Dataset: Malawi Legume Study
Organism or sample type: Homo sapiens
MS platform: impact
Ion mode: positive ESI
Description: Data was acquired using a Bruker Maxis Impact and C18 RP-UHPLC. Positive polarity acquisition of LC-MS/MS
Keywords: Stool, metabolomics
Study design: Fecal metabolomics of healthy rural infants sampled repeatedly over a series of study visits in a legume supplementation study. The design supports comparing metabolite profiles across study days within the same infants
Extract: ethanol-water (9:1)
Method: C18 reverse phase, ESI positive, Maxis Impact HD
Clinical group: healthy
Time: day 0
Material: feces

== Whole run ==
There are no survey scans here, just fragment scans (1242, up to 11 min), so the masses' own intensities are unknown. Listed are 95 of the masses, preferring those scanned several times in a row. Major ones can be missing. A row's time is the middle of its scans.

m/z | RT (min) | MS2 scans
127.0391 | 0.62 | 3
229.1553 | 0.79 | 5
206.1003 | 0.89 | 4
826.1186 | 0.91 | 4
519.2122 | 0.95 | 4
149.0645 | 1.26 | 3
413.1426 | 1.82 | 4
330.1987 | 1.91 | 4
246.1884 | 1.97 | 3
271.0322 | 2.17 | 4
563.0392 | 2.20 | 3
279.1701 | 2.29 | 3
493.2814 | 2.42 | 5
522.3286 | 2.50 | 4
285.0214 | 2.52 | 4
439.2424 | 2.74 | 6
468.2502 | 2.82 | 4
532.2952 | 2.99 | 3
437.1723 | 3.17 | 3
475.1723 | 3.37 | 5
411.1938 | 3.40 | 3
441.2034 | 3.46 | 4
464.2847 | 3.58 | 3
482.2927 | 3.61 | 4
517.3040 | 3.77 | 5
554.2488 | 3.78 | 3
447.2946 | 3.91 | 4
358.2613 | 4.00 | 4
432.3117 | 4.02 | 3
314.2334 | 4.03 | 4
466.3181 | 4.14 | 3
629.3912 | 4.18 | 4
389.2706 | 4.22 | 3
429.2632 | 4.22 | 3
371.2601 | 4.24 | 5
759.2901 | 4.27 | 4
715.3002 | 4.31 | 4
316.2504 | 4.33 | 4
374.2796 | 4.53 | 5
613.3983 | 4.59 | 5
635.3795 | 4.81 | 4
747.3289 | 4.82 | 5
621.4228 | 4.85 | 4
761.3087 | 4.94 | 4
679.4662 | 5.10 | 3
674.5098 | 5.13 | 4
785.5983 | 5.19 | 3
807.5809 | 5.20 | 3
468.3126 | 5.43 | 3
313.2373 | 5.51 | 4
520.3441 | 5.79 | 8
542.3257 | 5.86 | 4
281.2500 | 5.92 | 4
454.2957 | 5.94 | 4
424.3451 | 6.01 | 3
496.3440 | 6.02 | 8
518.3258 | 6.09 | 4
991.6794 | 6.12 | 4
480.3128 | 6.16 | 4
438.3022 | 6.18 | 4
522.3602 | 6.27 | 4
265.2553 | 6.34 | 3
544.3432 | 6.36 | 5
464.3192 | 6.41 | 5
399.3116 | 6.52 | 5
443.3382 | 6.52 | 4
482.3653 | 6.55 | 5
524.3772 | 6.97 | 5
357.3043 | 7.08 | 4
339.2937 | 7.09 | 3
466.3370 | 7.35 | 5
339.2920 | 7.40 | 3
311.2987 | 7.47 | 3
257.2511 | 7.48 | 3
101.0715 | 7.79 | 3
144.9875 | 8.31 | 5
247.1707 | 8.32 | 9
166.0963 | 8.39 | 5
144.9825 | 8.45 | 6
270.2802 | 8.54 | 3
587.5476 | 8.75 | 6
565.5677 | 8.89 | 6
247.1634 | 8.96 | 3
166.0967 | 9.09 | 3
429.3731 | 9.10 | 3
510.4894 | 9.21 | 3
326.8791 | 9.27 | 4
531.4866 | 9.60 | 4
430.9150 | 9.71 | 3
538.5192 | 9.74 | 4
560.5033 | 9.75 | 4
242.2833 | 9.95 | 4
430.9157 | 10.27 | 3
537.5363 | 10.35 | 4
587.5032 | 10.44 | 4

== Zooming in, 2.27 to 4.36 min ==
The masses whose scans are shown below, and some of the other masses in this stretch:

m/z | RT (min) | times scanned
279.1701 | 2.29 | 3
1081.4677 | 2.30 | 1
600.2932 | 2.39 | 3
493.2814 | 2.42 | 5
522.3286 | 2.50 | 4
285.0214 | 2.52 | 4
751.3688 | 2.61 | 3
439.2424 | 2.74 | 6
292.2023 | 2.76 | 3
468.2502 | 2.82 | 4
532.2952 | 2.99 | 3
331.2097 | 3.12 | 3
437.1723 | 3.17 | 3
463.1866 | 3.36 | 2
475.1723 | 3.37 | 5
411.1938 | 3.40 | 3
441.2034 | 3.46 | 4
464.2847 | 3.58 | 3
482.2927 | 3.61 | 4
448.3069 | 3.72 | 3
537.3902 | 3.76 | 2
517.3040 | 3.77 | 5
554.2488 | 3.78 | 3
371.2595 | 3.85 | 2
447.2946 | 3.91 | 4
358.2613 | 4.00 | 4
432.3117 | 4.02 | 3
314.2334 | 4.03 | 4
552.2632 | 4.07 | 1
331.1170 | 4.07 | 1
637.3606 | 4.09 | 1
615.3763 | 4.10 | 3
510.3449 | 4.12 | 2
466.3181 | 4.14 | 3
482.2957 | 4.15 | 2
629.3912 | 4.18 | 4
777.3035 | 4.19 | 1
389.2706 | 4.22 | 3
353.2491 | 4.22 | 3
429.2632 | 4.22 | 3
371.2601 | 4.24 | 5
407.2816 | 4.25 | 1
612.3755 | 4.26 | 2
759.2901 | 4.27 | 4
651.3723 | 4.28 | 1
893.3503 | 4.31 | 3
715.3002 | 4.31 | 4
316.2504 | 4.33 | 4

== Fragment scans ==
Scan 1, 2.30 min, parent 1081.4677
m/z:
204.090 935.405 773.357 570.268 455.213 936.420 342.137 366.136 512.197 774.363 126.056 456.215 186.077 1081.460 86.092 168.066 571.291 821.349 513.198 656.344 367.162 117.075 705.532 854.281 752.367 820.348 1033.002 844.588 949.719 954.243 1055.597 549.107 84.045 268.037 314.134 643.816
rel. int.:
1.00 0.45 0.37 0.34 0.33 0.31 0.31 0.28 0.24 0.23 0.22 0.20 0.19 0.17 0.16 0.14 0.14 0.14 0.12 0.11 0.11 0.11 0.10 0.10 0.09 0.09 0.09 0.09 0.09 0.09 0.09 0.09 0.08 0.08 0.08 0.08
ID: Losses from the precursor: C6H10O4 to 935.405. By mass alone: 84.045 C4H6NO+.

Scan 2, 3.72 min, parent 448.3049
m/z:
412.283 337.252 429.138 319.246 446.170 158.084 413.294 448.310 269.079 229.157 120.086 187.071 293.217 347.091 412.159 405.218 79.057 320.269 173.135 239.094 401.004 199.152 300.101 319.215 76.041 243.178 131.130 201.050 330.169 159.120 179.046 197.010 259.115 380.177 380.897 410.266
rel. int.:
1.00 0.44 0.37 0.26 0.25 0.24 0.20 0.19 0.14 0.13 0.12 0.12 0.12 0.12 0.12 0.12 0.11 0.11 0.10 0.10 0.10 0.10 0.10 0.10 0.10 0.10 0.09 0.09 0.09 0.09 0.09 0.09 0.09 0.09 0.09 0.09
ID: Composition C26H42NO5+; not identified further. This scan alone may not settle the call. Estimated probability 0.92.
Ranked candidates for C26H43NO6 [M+H-H2O]+:
  CC(CCC(=O)NCC(=O)O)C1CCC2C3CC(O)C4CC(O)CCC4(C)C3CC(O)C12C 17%
  something else 83%
Peaks:
  229.157: C16H21O+
  319.246: C17H35O5+ loss of C9H7N
  337.252: C24H33O+
  412.283: C26H38NO3+ loss of 2 H2O
  448.310: C26H42NO5+ (precursor)

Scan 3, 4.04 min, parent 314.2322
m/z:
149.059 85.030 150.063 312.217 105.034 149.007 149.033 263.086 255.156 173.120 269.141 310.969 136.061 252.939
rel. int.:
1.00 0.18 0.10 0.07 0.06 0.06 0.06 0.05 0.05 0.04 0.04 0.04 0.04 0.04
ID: Composition C17H32NO4+; not identified further. This scan alone may not settle the call. Estimated probability 0.96.
Peaks:
  105.034: C7H5O+
  136.061: C4H10NO4+ loss of C13H22
  149.059: C9H9O2+

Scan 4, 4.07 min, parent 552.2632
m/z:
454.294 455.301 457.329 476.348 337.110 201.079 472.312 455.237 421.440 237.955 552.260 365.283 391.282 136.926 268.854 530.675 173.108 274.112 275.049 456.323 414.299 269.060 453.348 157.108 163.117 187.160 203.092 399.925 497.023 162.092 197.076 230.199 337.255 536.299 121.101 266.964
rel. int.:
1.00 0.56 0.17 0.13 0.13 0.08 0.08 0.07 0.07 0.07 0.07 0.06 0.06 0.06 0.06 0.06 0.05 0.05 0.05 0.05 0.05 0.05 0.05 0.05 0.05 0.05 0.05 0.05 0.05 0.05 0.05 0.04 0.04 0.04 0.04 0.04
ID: Ion formula probably C26H43NNaO8S+. Another ion of the same compound would help confirm this. Estimated probability 0.71.
Peaks:
  121.101: C9H13+
  162.092: C10H12NO+
  203.092: C9H15O5+
  274.112: C12H20NO4S+
  414.299: C24H41NNaO3+ loss of C2H2O5S
  454.294: C26H41NNaO4+ loss of H2O4S
  455.301: C25H43O7+ loss of CNNaOS
  552.260: C26H43NNaO8S+ (precursor)

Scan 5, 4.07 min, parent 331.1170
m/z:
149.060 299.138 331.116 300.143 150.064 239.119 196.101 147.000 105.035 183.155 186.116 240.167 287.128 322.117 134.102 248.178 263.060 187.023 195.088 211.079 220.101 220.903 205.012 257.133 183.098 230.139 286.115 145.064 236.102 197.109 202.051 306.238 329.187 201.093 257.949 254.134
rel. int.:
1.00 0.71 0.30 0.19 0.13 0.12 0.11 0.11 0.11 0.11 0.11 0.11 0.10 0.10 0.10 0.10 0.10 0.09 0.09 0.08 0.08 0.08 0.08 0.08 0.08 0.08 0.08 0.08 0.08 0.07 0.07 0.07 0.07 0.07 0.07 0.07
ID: Ion formula probably C16H20NaO6+. Much of the strong signal is not assigned to this ion.

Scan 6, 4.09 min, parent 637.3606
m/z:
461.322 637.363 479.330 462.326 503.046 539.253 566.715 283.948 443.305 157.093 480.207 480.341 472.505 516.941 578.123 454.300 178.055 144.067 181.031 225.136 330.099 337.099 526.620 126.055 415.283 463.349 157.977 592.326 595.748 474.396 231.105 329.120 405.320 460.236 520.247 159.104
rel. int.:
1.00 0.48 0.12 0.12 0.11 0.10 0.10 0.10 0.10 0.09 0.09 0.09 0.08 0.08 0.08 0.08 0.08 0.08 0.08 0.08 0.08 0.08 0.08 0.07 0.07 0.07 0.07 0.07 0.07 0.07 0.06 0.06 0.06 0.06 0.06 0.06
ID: Ion formula probably C32H54NaO11+. This scan alone may not settle the call. Estimated probability 0.76.
Peaks:
  405.320: C22H45O6+
  461.322: C26H46NaO5+ loss of C6H8O6
  637.363: C32H54NaO11+ (precursor)

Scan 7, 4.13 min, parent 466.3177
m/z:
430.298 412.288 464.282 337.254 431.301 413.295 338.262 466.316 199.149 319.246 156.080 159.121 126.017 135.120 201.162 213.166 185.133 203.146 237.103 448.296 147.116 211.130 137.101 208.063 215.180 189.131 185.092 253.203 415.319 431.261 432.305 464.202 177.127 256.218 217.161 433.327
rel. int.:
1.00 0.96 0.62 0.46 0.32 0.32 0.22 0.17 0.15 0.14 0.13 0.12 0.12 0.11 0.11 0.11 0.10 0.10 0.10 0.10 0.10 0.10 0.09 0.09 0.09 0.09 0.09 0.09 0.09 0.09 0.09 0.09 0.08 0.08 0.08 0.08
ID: Likely glycocholic acid, CC(CCC(=O)NCC(=O)O)C1CCC2C3C(O)CC4CC(O)CCC4(C)C3CC(O)C12C or a close isomer (C26H43NO6, [M+H]+). Estimated probability 0.76. Likely class: Steroids and steroid derivatives.
Peaks:
  126.017: C5H4NO3+
  147.116: C11H15+
  156.080: C11H10N+
  177.127: C12H17O+
  185.133: C14H17+
  199.149: C15H19+
  201.162: C15H21+
  213.166: C16H21+
  215.180: C16H23+
  319.246: C17H35O5+ loss of C9H9NO
  337.254: C24H33O+
  412.288: C26H38NO3+ loss of 3 H2O
  430.298: C26H40NO4+ loss of 2 H2O
  466.316: C26H44NO6+ (precursor)

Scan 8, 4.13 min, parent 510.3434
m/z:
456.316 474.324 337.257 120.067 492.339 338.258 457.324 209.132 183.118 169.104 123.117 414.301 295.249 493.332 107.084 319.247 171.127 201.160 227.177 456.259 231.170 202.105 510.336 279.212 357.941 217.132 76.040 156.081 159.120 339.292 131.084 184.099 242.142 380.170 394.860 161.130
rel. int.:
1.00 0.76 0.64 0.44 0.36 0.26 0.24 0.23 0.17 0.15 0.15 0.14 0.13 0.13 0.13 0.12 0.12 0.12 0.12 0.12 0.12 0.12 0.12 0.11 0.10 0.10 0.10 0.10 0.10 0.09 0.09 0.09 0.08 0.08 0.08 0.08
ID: Composition C28H48NO7+; not identified further. Estimated probability 0.92. Likely class: Steroids and steroid derivatives.
Ranked candidates for C28H47NO7 [M+H]+:
  CC(CCC(=O)NC(CCO)C(=O)O)C1CCC2C3C(O)CC4CC(O)CCC4(C)C3CC(O)C12C (in silico) 9%
  Thr-CA, CC(O)C(NC(=O)CCC(C)C1CCC2C3C(O)CC4CC(O)CCC4(C)C3CC(O)C12C)C(=O)O 5%
  something else 86%
Peaks:
  76.040: C2H6NO2+
  107.084: C8H11+
  120.067: C4H10NO3+
  123.117: C9H15+
  156.081: C11H10N+
  183.118: C14H15+
  209.132: C16H17+
  279.212: C21H27+
  319.247: C17H35O5+ loss of C11H13NO2
  337.257: C17H37O6+ loss of C11H11NO
  414.301: C26H40NO3+
  474.324: C28H44NO5+ loss of 2 H2O

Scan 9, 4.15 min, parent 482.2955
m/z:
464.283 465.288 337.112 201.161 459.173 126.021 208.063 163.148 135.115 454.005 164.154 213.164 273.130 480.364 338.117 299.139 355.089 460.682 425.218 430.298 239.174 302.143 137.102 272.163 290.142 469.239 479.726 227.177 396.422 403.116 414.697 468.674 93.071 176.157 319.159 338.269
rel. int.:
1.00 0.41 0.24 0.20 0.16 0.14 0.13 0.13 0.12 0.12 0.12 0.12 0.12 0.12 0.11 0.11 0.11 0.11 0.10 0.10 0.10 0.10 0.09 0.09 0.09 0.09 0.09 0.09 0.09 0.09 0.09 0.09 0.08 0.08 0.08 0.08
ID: Ion formula probably C26H44NO5S+. Another ion of the same compound would help confirm this. Estimated probability 0.75.
Peaks:
  93.071: C7H9+
  126.021: C2H8NO3S+
  163.148: C12H19+
  208.063: C7H14NO4S+
  213.164: C16H21+
  272.163: C17H22NO2+
  290.142: C13H24NO4S+ loss of C13H20O
  302.143: C14H24NO4S+ loss of C12H20O
  319.159: C15H27O5S+ loss of C11H17N
  338.269: C20H36NO3+ loss of C6H8O2S
  464.283: C26H42NO4S+ loss of H2O

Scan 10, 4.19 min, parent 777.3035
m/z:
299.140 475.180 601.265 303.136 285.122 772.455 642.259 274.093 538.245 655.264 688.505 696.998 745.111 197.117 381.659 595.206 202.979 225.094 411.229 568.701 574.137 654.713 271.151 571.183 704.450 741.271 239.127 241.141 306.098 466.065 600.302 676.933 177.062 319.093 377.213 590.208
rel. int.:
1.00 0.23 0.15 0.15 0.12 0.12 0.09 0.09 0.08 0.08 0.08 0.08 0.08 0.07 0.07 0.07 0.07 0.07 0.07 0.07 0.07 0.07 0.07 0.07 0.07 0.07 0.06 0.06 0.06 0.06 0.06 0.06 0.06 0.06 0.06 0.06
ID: Likely formula C39H44N4O13 ([M+H]+, ion C39H45N4O13+). Estimated probability 0.72. Likely class: Tetrapyrroles and derivatives. This scan alone may not settle the call.
Peaks:
  177.062: C4H9N4O4+
  197.117: C11H17O3+
  239.127: C13H19O4+
  241.141: C8H21N2O6+
  271.151: C9H23N2O7+
  274.093: C11H16NO7+
  299.140: C17H19N2O3+
  306.098: C15H16NO6+
  319.093: C15H15N2O6+
  377.213: C25H29O3+
  574.137: C30H24NO11+
  600.302: C35H42N3O6+ loss of C4H3NO7
  642.259: C33H40NO12+ loss of C6H5N3O
  741.271: C39H41N4O11+ loss of 2 H2O

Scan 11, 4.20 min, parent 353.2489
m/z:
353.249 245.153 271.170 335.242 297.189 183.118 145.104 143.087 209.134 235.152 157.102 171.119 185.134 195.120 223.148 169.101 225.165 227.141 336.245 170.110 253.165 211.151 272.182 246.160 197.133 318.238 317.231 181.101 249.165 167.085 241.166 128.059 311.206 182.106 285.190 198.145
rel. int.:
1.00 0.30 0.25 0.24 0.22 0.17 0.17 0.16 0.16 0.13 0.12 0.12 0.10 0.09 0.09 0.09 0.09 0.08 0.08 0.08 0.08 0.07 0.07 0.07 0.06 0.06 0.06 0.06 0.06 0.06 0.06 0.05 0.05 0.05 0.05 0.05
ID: Composition C24H33O2+; not identified further. May be an in-source fragment.

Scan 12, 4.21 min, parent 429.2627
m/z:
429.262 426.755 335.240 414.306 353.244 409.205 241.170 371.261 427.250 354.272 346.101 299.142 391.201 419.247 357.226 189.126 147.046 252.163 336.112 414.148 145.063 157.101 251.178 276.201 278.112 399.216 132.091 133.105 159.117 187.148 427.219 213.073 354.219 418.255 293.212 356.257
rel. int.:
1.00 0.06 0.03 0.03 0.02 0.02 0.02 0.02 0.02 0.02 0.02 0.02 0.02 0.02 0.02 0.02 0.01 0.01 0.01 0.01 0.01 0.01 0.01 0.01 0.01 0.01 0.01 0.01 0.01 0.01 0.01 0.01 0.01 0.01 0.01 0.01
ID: Ion formula probably C24H38NaO5+. This scan alone may not settle the call.

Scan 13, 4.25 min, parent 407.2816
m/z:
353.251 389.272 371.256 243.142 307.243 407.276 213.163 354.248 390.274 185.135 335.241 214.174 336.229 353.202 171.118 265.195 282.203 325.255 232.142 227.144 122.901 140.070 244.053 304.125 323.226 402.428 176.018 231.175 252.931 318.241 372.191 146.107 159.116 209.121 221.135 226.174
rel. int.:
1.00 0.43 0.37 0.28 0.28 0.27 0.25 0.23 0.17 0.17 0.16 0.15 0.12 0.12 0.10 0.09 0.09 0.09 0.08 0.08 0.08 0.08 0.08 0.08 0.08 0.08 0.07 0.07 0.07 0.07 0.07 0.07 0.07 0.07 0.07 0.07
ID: Composition C24H39O5+; not identified further.

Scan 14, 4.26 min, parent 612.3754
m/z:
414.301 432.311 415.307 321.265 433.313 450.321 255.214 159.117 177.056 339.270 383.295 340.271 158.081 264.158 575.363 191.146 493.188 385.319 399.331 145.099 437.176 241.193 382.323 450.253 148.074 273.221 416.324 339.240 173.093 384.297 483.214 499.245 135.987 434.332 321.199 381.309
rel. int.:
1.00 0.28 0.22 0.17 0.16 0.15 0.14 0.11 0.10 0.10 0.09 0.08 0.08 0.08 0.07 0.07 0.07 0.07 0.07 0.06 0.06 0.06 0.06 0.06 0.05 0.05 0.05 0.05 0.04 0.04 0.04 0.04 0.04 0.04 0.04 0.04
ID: Ion formula probably C32H54NO10+. Estimated probability 0.80.
Ranked candidates for C32H53NO10 [M+H]+:
  CC(CCC(=O)NCC(=O)O)C1CCC2C3C(O)CC4CC(OC5OC(CO)C(O)C(O)C5O)CCC4(C)C3CCC12C (in silico) 5%
  CC(CCC(=O)NCC(=O)O)C1CCC2C3CCC4CC(OC5OC(CO)C(O)C(O)C5O)CCC4(C)C3CC(O)C12C 4%
  CC(CCC(=O)NCC(=O)O)C1CCC2C3CC(OC4OC(CO)C(O)C(O)C4O)C4CC(O)CCC4(C)C3CCC12C (in silico) 3%
  something else 88%
Peaks:
  135.987: C2H2NO6+
  158.081: C7H12NO3+
  159.117: C12H15+
  177.056: C10H9O3+
  241.193: C18H25+
  273.221: C19H29O+
  321.265: C17H37O5+
  339.240: C16H35O7+
  339.270: C24H35O+
  383.295: C26H39O2+
  414.301: C26H40NO3+ loss of C6H14O7
  432.311: C26H42NO4+ loss of C6H12O6
  450.253: C24H36NO7+ loss of C8H18O3
  450.321: C26H44NO5+ loss of C6H10O5

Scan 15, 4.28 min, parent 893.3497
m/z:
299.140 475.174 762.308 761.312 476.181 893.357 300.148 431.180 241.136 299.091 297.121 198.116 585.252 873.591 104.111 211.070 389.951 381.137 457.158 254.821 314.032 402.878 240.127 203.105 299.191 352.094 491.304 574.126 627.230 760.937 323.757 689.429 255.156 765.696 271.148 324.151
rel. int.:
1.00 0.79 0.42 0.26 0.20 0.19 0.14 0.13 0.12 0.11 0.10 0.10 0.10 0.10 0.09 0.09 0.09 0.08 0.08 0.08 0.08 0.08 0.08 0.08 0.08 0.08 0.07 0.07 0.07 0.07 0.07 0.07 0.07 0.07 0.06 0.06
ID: Likely formula C44H52N4O16 ([M+H]+, ion C44H53N4O16+). This scan alone may not settle the call. Estimated probability 0.75.
Peaks:
  211.070: C9H11N2O4+
  255.156: C9H23N2O6+
  271.148: C21H19+
  299.140: C17H19N2O3+
  299.191: C10H27N4O6+
  300.148: C20H18N3+
  324.151: C22H18N3+
  476.181: C26H26N3O6+

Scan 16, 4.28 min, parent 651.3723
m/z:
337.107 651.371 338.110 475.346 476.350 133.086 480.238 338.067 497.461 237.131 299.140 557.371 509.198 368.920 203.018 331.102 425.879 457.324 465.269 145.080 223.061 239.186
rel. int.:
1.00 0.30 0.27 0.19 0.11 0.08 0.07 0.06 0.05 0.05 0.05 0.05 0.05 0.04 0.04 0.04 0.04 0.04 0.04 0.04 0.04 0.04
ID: Ion formula probably C33H56NaO11+. This scan alone may not settle the call. Estimated probability 0.71.
Peaks:
  133.086: C6H13O3+
  223.061: C11H11O5+
  475.346: C29H47O5+ loss of C4H9NaO6
  509.198: C23H34NaO11+ loss of C10H22
  651.371: C33H56NaO11+ (precursor)

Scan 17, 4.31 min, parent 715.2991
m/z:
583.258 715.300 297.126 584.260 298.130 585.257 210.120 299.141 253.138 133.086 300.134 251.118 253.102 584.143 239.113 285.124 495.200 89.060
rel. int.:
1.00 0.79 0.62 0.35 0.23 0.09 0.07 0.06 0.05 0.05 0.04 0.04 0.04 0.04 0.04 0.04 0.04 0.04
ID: Likely formula C38H42N4O10 ([M+H]+, ion C38H43N4O10+). Estimated probability 0.89. Likely class: Tetrapyrroles and derivatives.
Peaks:
  251.118: C16H15N2O+
  253.138: C9H21N2O6+
  285.124: C16H17N2O3+
  583.258: C33H35N4O6+ loss of C5H8O4
  715.300: C38H43N4O10+ (precursor)

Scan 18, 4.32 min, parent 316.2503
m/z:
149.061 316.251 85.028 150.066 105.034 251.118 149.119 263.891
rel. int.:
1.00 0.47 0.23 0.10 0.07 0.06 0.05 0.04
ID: Ion formula probably C17H34NO4+. Estimated probability 0.69.
Peaks:
  85.028: C4H5O2+
  105.034: C7H5O+
  149.061: C9H9O2+
  316.251: C17H34NO4+ (precursor)

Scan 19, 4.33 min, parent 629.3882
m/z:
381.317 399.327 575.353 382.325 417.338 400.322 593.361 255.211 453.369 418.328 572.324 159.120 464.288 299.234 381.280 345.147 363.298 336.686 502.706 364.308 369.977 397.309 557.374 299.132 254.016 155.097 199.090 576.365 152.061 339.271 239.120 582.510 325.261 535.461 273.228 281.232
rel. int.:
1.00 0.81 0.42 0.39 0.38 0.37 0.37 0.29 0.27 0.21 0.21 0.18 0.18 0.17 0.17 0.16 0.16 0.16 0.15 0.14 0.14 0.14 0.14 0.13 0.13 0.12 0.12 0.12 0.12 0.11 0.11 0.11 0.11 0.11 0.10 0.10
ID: Ion formula probably C33H57O11+. This scan alone may not settle the call.

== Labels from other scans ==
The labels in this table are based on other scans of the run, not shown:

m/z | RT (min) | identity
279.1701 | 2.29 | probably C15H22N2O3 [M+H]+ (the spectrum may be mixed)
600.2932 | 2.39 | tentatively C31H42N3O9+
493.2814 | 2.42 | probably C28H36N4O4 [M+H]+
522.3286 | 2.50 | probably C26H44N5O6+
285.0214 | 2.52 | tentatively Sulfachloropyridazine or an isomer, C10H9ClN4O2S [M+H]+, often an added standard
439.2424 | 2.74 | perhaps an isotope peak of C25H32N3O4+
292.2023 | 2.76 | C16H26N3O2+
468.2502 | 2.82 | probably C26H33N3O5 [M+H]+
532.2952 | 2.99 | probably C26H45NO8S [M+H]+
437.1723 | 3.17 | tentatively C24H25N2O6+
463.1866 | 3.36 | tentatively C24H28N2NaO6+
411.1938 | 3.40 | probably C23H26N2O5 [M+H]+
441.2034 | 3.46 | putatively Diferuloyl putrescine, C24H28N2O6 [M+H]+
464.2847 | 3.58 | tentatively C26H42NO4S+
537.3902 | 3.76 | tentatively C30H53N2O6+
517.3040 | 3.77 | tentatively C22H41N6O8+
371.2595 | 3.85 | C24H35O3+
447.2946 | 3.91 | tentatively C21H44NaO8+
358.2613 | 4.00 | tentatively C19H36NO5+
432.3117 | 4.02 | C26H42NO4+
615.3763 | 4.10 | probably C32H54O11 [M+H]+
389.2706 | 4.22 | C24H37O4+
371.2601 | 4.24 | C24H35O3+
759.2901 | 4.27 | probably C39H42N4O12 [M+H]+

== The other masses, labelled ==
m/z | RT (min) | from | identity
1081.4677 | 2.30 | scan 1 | no label
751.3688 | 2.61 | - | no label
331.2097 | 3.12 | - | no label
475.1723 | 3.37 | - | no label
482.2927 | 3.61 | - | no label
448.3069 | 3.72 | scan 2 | probably C26H42NO5+
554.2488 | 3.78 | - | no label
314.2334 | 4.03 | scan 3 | probably C17H32NO4+
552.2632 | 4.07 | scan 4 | tentatively C26H43NNaO8S+
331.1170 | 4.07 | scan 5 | tentatively C16H20NaO6+ (the spectrum may be mixed)
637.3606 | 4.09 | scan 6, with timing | probably [M+Na]+ of the molecule that gives 615.3763 (C32H54O11)
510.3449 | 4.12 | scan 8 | C28H48NO7+
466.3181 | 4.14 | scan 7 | likely glycocholic acid or an isomer, C26H43NO6 [M+H]+
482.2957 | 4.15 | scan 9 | tentatively C26H44NO5S+
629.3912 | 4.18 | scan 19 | tentatively C33H57O11+
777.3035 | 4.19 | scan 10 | probably C39H44N4O13 [M+H]+
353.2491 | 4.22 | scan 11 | probably C24H33O2+
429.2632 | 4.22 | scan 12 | tentatively C24H38NaO5+
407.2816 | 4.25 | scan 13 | probably C24H39O5+
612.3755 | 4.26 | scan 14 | tentatively C32H54NO10+
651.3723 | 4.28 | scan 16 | tentatively C33H56NaO11+
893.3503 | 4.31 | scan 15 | probably C44H52N4O16 [M+H]+
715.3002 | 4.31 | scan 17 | probably C38H42N4O10 [M+H]+
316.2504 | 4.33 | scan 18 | tentatively C17H34NO4+

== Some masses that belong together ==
- At 4.10 min, 2 masses probably come from one molecule, C32H54O11: 615.3763 [M+H]+ and 637.3606 [M+Na]+.